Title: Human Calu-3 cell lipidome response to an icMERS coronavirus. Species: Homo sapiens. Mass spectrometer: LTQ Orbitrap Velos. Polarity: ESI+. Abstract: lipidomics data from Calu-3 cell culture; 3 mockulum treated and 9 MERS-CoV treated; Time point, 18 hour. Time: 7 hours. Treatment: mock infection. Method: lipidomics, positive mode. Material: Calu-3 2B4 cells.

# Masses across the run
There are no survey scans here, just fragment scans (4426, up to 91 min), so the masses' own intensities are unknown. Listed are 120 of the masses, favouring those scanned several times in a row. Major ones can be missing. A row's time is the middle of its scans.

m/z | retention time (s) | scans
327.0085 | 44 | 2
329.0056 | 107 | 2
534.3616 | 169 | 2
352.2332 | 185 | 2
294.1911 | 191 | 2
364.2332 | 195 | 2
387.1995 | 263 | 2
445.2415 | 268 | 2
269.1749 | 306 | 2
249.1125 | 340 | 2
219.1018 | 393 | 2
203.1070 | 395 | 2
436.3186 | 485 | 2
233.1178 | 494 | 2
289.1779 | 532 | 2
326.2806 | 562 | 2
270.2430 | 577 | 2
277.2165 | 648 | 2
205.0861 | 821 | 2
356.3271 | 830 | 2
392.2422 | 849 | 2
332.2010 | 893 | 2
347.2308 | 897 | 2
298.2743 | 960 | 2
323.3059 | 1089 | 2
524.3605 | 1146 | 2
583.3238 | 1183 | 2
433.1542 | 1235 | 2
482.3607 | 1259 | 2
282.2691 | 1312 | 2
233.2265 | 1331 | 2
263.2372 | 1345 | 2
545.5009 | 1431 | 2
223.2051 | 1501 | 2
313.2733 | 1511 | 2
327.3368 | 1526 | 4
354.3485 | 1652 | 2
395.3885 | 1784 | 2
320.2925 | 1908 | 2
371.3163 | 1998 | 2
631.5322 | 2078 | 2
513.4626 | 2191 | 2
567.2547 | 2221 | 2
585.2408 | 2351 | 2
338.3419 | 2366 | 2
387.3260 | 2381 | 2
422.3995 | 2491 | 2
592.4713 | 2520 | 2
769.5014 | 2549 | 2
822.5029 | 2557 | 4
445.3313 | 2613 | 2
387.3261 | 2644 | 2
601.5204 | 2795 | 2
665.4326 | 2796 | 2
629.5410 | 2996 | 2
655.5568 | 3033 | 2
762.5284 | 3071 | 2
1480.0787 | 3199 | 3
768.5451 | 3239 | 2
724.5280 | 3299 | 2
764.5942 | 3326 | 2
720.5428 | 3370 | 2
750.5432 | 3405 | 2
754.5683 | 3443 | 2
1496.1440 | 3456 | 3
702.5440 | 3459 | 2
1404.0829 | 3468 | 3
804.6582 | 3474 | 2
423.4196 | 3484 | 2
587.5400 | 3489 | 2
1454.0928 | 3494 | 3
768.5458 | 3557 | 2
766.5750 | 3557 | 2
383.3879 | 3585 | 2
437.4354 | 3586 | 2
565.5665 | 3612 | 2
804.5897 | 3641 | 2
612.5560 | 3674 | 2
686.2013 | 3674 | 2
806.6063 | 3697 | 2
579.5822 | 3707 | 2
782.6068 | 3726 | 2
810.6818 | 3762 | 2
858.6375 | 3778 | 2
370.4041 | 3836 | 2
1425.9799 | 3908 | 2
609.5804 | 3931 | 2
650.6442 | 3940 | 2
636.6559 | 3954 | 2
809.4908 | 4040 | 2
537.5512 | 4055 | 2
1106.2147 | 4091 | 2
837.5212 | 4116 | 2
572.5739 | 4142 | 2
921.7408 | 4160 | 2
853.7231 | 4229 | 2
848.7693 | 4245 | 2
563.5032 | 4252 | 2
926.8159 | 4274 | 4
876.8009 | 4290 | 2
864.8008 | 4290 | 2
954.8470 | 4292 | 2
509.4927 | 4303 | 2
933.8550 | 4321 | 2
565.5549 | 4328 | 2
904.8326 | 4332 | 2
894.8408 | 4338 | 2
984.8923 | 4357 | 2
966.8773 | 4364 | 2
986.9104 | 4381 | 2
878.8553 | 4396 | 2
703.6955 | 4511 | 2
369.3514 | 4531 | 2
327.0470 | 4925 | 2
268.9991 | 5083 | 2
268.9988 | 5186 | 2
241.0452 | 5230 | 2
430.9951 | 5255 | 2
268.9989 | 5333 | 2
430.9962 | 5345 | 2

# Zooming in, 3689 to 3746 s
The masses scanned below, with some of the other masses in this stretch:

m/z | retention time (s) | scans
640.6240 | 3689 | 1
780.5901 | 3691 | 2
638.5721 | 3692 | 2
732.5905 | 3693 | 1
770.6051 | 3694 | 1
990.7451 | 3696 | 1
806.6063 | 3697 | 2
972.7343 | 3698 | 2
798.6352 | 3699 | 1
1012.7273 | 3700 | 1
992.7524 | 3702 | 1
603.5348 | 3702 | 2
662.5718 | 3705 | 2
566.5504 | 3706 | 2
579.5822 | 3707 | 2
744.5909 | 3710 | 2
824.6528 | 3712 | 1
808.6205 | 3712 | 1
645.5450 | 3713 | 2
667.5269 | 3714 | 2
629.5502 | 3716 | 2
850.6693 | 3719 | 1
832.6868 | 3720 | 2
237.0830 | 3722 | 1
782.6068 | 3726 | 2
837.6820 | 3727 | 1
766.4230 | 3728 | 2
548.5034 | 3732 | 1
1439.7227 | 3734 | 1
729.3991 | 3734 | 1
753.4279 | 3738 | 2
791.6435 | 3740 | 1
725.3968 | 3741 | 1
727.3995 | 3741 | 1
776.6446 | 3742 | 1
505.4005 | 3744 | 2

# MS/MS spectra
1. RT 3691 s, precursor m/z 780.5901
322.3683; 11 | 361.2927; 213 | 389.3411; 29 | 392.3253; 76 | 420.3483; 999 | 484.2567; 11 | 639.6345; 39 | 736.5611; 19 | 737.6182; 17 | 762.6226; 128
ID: Composition C45H83NO7P+; not identified further. Class: Glycerophospholipids. This scan alone may not settle the call.
Fragment ions:
  420.3483 C26H46NO3+

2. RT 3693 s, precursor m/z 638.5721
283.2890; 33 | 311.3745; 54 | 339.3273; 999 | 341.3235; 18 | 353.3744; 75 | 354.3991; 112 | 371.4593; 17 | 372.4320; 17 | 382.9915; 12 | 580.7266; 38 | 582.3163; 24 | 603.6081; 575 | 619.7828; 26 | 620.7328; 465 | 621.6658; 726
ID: Composition C39H76NO5+; not identified further. This scan alone may not settle the call. Some main peaks are unassigned, so the spectrum may be mixed.

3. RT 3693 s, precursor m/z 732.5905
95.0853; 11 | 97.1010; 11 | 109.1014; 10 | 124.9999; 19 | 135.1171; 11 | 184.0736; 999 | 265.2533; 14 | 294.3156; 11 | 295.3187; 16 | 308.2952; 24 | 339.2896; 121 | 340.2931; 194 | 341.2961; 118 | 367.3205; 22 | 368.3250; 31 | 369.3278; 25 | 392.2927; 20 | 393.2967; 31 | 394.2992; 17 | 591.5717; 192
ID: Ion formula probably C41H83NO7P+. Class: Glycerophospholipids.
Fragment ions:
  184.0736 C5H15NO4P+
  339.2896 C21H39O3+
  591.5717 C39H75O3+

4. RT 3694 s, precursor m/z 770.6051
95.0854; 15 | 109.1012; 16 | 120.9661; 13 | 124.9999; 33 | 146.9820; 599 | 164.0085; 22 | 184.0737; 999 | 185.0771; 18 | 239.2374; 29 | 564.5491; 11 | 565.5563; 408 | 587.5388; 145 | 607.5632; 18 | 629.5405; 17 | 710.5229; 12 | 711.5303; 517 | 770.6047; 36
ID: Ion formula probably C42H86NNaO7P+. Class: Glycerophospholipids.
Fragment ions:
  146.9820 C2H5NaO4P+
  565.5563 C37H73O3+
  711.5303 C39H77NaO7P+ (loss of C3H9N)
  770.6047 C42H86NNaO7P+ (precursor)

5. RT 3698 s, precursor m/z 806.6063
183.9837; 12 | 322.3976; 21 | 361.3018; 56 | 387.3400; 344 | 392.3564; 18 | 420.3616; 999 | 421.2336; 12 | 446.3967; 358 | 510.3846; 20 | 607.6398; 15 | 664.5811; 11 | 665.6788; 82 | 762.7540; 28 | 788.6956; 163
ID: Ion formula probably C47H85NO7P+. This scan alone may not settle the call.

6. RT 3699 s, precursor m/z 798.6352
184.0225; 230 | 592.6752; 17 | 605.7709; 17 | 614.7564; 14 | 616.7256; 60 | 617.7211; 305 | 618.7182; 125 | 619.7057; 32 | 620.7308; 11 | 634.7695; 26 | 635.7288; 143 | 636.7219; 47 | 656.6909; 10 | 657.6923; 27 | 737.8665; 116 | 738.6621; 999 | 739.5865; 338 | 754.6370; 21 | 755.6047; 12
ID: Ion formula probably C46H89NO7P+. This scan alone may not settle the call.

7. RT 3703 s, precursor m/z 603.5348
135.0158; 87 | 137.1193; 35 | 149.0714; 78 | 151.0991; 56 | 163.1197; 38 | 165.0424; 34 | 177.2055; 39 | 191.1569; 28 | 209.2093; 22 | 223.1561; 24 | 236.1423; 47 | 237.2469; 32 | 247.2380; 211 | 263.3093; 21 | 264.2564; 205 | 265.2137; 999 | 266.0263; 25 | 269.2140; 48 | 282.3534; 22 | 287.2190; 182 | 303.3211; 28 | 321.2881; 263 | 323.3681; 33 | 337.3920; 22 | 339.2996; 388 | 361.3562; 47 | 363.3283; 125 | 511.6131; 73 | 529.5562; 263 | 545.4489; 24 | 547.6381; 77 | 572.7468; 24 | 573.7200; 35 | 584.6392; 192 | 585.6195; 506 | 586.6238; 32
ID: Composition C39H71O4+; not identified further. This scan alone may not settle the call.

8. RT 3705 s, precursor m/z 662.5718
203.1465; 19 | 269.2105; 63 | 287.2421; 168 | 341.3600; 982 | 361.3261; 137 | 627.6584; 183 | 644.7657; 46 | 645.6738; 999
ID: Ion formula probably C41H76NO5+. This scan alone may not settle the call. Some main peaks are unassigned, so the spectrum may be mixed.

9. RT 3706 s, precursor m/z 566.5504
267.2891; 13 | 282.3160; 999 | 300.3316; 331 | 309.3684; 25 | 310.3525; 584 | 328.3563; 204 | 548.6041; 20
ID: Composition C36H72NO3+; not identified further. This scan alone may not settle the call.

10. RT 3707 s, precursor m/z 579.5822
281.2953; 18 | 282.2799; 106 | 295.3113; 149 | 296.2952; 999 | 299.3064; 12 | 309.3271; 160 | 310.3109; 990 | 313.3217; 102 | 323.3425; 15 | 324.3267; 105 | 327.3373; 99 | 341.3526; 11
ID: Likely N-[2-(heptadecanoylamino)ethyl]octadecanamide, CCCCCCCCCCCCCCCCCC(=O)NCCNC(=O)CCCCCCCCCCCCCCCC or a close isomer (C37H74N2O2, [M+H]+). Class: Fatty Acyls.
Fragment ions:
  282.2799 C18H36NO+
  295.3113 C19H39N2+
  296.2952 C19H38NO+
  309.3271 C20H41N2+
  310.3109 C20H40NO+
  313.3217 C19H41N2O+
  324.3267 C21H42NO+
  327.3373 C20H43N2O+

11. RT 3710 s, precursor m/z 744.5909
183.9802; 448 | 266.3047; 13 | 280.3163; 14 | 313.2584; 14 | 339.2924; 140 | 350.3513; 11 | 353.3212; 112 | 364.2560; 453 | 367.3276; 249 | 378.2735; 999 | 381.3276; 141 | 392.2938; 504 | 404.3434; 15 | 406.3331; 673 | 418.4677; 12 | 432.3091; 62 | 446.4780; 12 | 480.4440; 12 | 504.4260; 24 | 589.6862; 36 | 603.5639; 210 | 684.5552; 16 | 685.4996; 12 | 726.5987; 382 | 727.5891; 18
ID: Ion formula probably C42H83NO7P+. This scan alone may not settle the call.
Fragment ions:
  339.2924 C24H37N+•
  353.3212 C26H41+
  406.3331 C25H44NO3+

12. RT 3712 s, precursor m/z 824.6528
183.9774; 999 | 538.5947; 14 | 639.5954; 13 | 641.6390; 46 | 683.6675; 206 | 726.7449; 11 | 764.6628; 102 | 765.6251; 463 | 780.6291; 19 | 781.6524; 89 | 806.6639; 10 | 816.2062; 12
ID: Ion formula probably C48H91NO7P+. This scan alone may not settle the call.

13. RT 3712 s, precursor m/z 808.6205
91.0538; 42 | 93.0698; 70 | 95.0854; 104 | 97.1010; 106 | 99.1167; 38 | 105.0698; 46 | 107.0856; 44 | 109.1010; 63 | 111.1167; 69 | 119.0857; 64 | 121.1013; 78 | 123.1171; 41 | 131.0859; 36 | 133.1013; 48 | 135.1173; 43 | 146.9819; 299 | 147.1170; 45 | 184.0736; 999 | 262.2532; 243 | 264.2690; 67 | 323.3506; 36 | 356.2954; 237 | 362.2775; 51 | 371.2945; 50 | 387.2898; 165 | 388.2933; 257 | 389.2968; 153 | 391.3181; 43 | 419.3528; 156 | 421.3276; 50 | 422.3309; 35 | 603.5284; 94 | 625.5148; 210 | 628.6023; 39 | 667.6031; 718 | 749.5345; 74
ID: Ion formula probably C47H87NO7P+. Class: Glycerophospholipids.
Fragment ions:
  91.0538 C7H7+
  93.0698 C7H9+
  95.0854 C7H11+
  97.1010 C7H13+
  105.0698 C8H9+
  107.0856 C8H11+
  109.1010 C8H13+
  111.1167 C8H15+
  119.0857 C9H11+
  121.1013 C9H13+
  123.1171 C9H15+
  133.1013 C10H13+
  135.1173 C10H15+
  147.1170 C11H15+
  184.0736 C5H15NO4P+
  262.2532 C18H32N+
  264.2690 C18H34N+
  356.2954 C24H38NO+
  371.2945 C25H39O2+
  387.2898 C25H39O3+
  419.3528 C27H47O3+
  667.6031 C45H79O3+

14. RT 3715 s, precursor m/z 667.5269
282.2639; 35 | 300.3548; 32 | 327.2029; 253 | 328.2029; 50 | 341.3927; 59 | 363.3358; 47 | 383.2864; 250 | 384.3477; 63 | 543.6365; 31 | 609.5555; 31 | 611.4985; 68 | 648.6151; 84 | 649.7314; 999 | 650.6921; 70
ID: Composition C41H72NaO5+; not identified further. This scan alone may not settle the call.

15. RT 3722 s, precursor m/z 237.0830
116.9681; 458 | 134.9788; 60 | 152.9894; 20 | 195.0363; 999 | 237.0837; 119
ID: Likely inorganic or metal-containing ion.

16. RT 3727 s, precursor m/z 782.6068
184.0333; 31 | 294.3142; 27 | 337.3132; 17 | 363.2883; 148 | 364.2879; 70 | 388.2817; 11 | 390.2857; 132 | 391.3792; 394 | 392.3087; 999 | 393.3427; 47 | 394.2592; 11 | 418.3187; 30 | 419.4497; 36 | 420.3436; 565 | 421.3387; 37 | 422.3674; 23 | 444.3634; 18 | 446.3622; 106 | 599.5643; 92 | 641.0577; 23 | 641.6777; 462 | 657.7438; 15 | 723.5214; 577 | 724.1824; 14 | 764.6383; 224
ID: Ion formula probably C45H85NO7P+.

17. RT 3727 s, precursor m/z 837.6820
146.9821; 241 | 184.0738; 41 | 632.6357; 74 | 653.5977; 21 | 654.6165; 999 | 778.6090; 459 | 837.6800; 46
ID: Likely the lipid SM 42:1;O2 (C47H95N2O6P, [M+Na]+).
Fragment ions:
  146.9821 C2H5NaO4P+
  632.6357 C42H82NO2+
  654.6165 C42H81NNaO2+
  778.6090 C44H86NNaO6P+ (loss of C3H9N)
  837.6800 C47H95N2NaO6P+ (precursor)

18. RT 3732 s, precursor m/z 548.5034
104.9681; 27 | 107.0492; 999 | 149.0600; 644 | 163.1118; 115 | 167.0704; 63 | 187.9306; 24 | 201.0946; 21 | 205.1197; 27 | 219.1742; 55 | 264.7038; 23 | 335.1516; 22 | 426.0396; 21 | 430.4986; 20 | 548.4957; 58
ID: Likely Irganox 1076, CCCCCCCCCCCCCCCCCCOC(=O)CCc1cc(C(C)(C)C)c(O)c(C(C)(C)C)c1 or a close isomer (C35H62O3, [M+NH4]+). Class: Fatty Acyls.
Fragment ions:
  107.0492 C7H7O+
  149.0600 C9H9O2+
  163.1118 C11H15O+
  167.0704 C9H11O3+
  219.1742 C15H23O+

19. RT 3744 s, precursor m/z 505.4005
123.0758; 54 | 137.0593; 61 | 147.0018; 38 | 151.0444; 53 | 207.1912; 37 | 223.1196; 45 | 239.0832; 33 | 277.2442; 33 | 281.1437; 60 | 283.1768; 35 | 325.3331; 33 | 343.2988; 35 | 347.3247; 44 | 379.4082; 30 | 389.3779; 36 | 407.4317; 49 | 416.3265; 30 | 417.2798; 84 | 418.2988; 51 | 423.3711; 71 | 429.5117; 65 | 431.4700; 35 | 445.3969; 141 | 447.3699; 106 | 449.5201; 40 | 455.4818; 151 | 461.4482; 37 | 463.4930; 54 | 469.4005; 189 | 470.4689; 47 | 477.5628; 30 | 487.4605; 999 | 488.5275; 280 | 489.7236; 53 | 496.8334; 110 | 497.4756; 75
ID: Ion formula probably C30H53N2O4+. This scan alone may not settle the call.

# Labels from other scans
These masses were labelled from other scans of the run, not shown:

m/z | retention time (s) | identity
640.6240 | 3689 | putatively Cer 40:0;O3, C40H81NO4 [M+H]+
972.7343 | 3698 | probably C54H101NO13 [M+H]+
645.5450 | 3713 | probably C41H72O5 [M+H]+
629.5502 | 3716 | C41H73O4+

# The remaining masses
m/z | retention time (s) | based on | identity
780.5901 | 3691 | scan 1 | probably C45H83NO7P+
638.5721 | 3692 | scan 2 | probably C39H76NO5+ (the spectrum may be mixed)
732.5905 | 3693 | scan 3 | tentatively C41H83NO7P+
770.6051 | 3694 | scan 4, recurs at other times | tentatively C42H86NNaO7P+ (perhaps background, or a peak's tail)
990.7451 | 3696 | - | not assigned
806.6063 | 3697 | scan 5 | tentatively C47H85NO7P+
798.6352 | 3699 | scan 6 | tentatively C46H89NO7P+
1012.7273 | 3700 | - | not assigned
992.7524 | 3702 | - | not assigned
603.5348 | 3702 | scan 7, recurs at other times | probably C39H71O4+ (perhaps background, or a peak's tail)
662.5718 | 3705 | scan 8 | tentatively C41H76NO5+ (the spectrum may be mixed)
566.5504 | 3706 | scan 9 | probably C36H72NO3+
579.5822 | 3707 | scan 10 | likely N-[2-(heptadecanoylamino)ethyl]octadecanamide or an isomer, C37H74N2O2 [M+H]+, usually a lab contaminant
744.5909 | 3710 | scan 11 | tentatively C42H83NO7P+
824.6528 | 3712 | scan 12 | tentatively C48H91NO7P+
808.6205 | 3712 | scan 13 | tentatively C47H87NO7P+
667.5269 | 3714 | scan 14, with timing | probably [M+Na]+ of the molecule that gives 645.5450 (C41H72O5)
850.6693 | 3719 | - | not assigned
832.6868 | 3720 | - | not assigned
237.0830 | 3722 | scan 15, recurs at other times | probably an inorganic or metal-containing ion (perhaps background, or a peak's tail)
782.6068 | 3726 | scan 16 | tentatively C45H85NO7P+
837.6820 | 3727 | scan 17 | likely SM 42:1;O2, C47H95N2O6P [M+Na]+
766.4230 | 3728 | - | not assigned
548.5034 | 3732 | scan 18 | likely Irganox 1076 or an isomer, C35H62O3 [M+NH4]+, usually a lab contaminant
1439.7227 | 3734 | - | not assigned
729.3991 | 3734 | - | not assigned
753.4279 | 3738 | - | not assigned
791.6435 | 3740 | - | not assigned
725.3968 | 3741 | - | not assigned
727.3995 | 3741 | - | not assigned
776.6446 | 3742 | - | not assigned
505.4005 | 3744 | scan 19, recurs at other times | tentatively C30H53N2O4+ (perhaps background, or a peak's tail)

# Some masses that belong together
- At 3713 s, 2 masses probably come from one molecule, C41H72O5: 645.5450 [M+H]+ and 667.5269 [M+Na]+.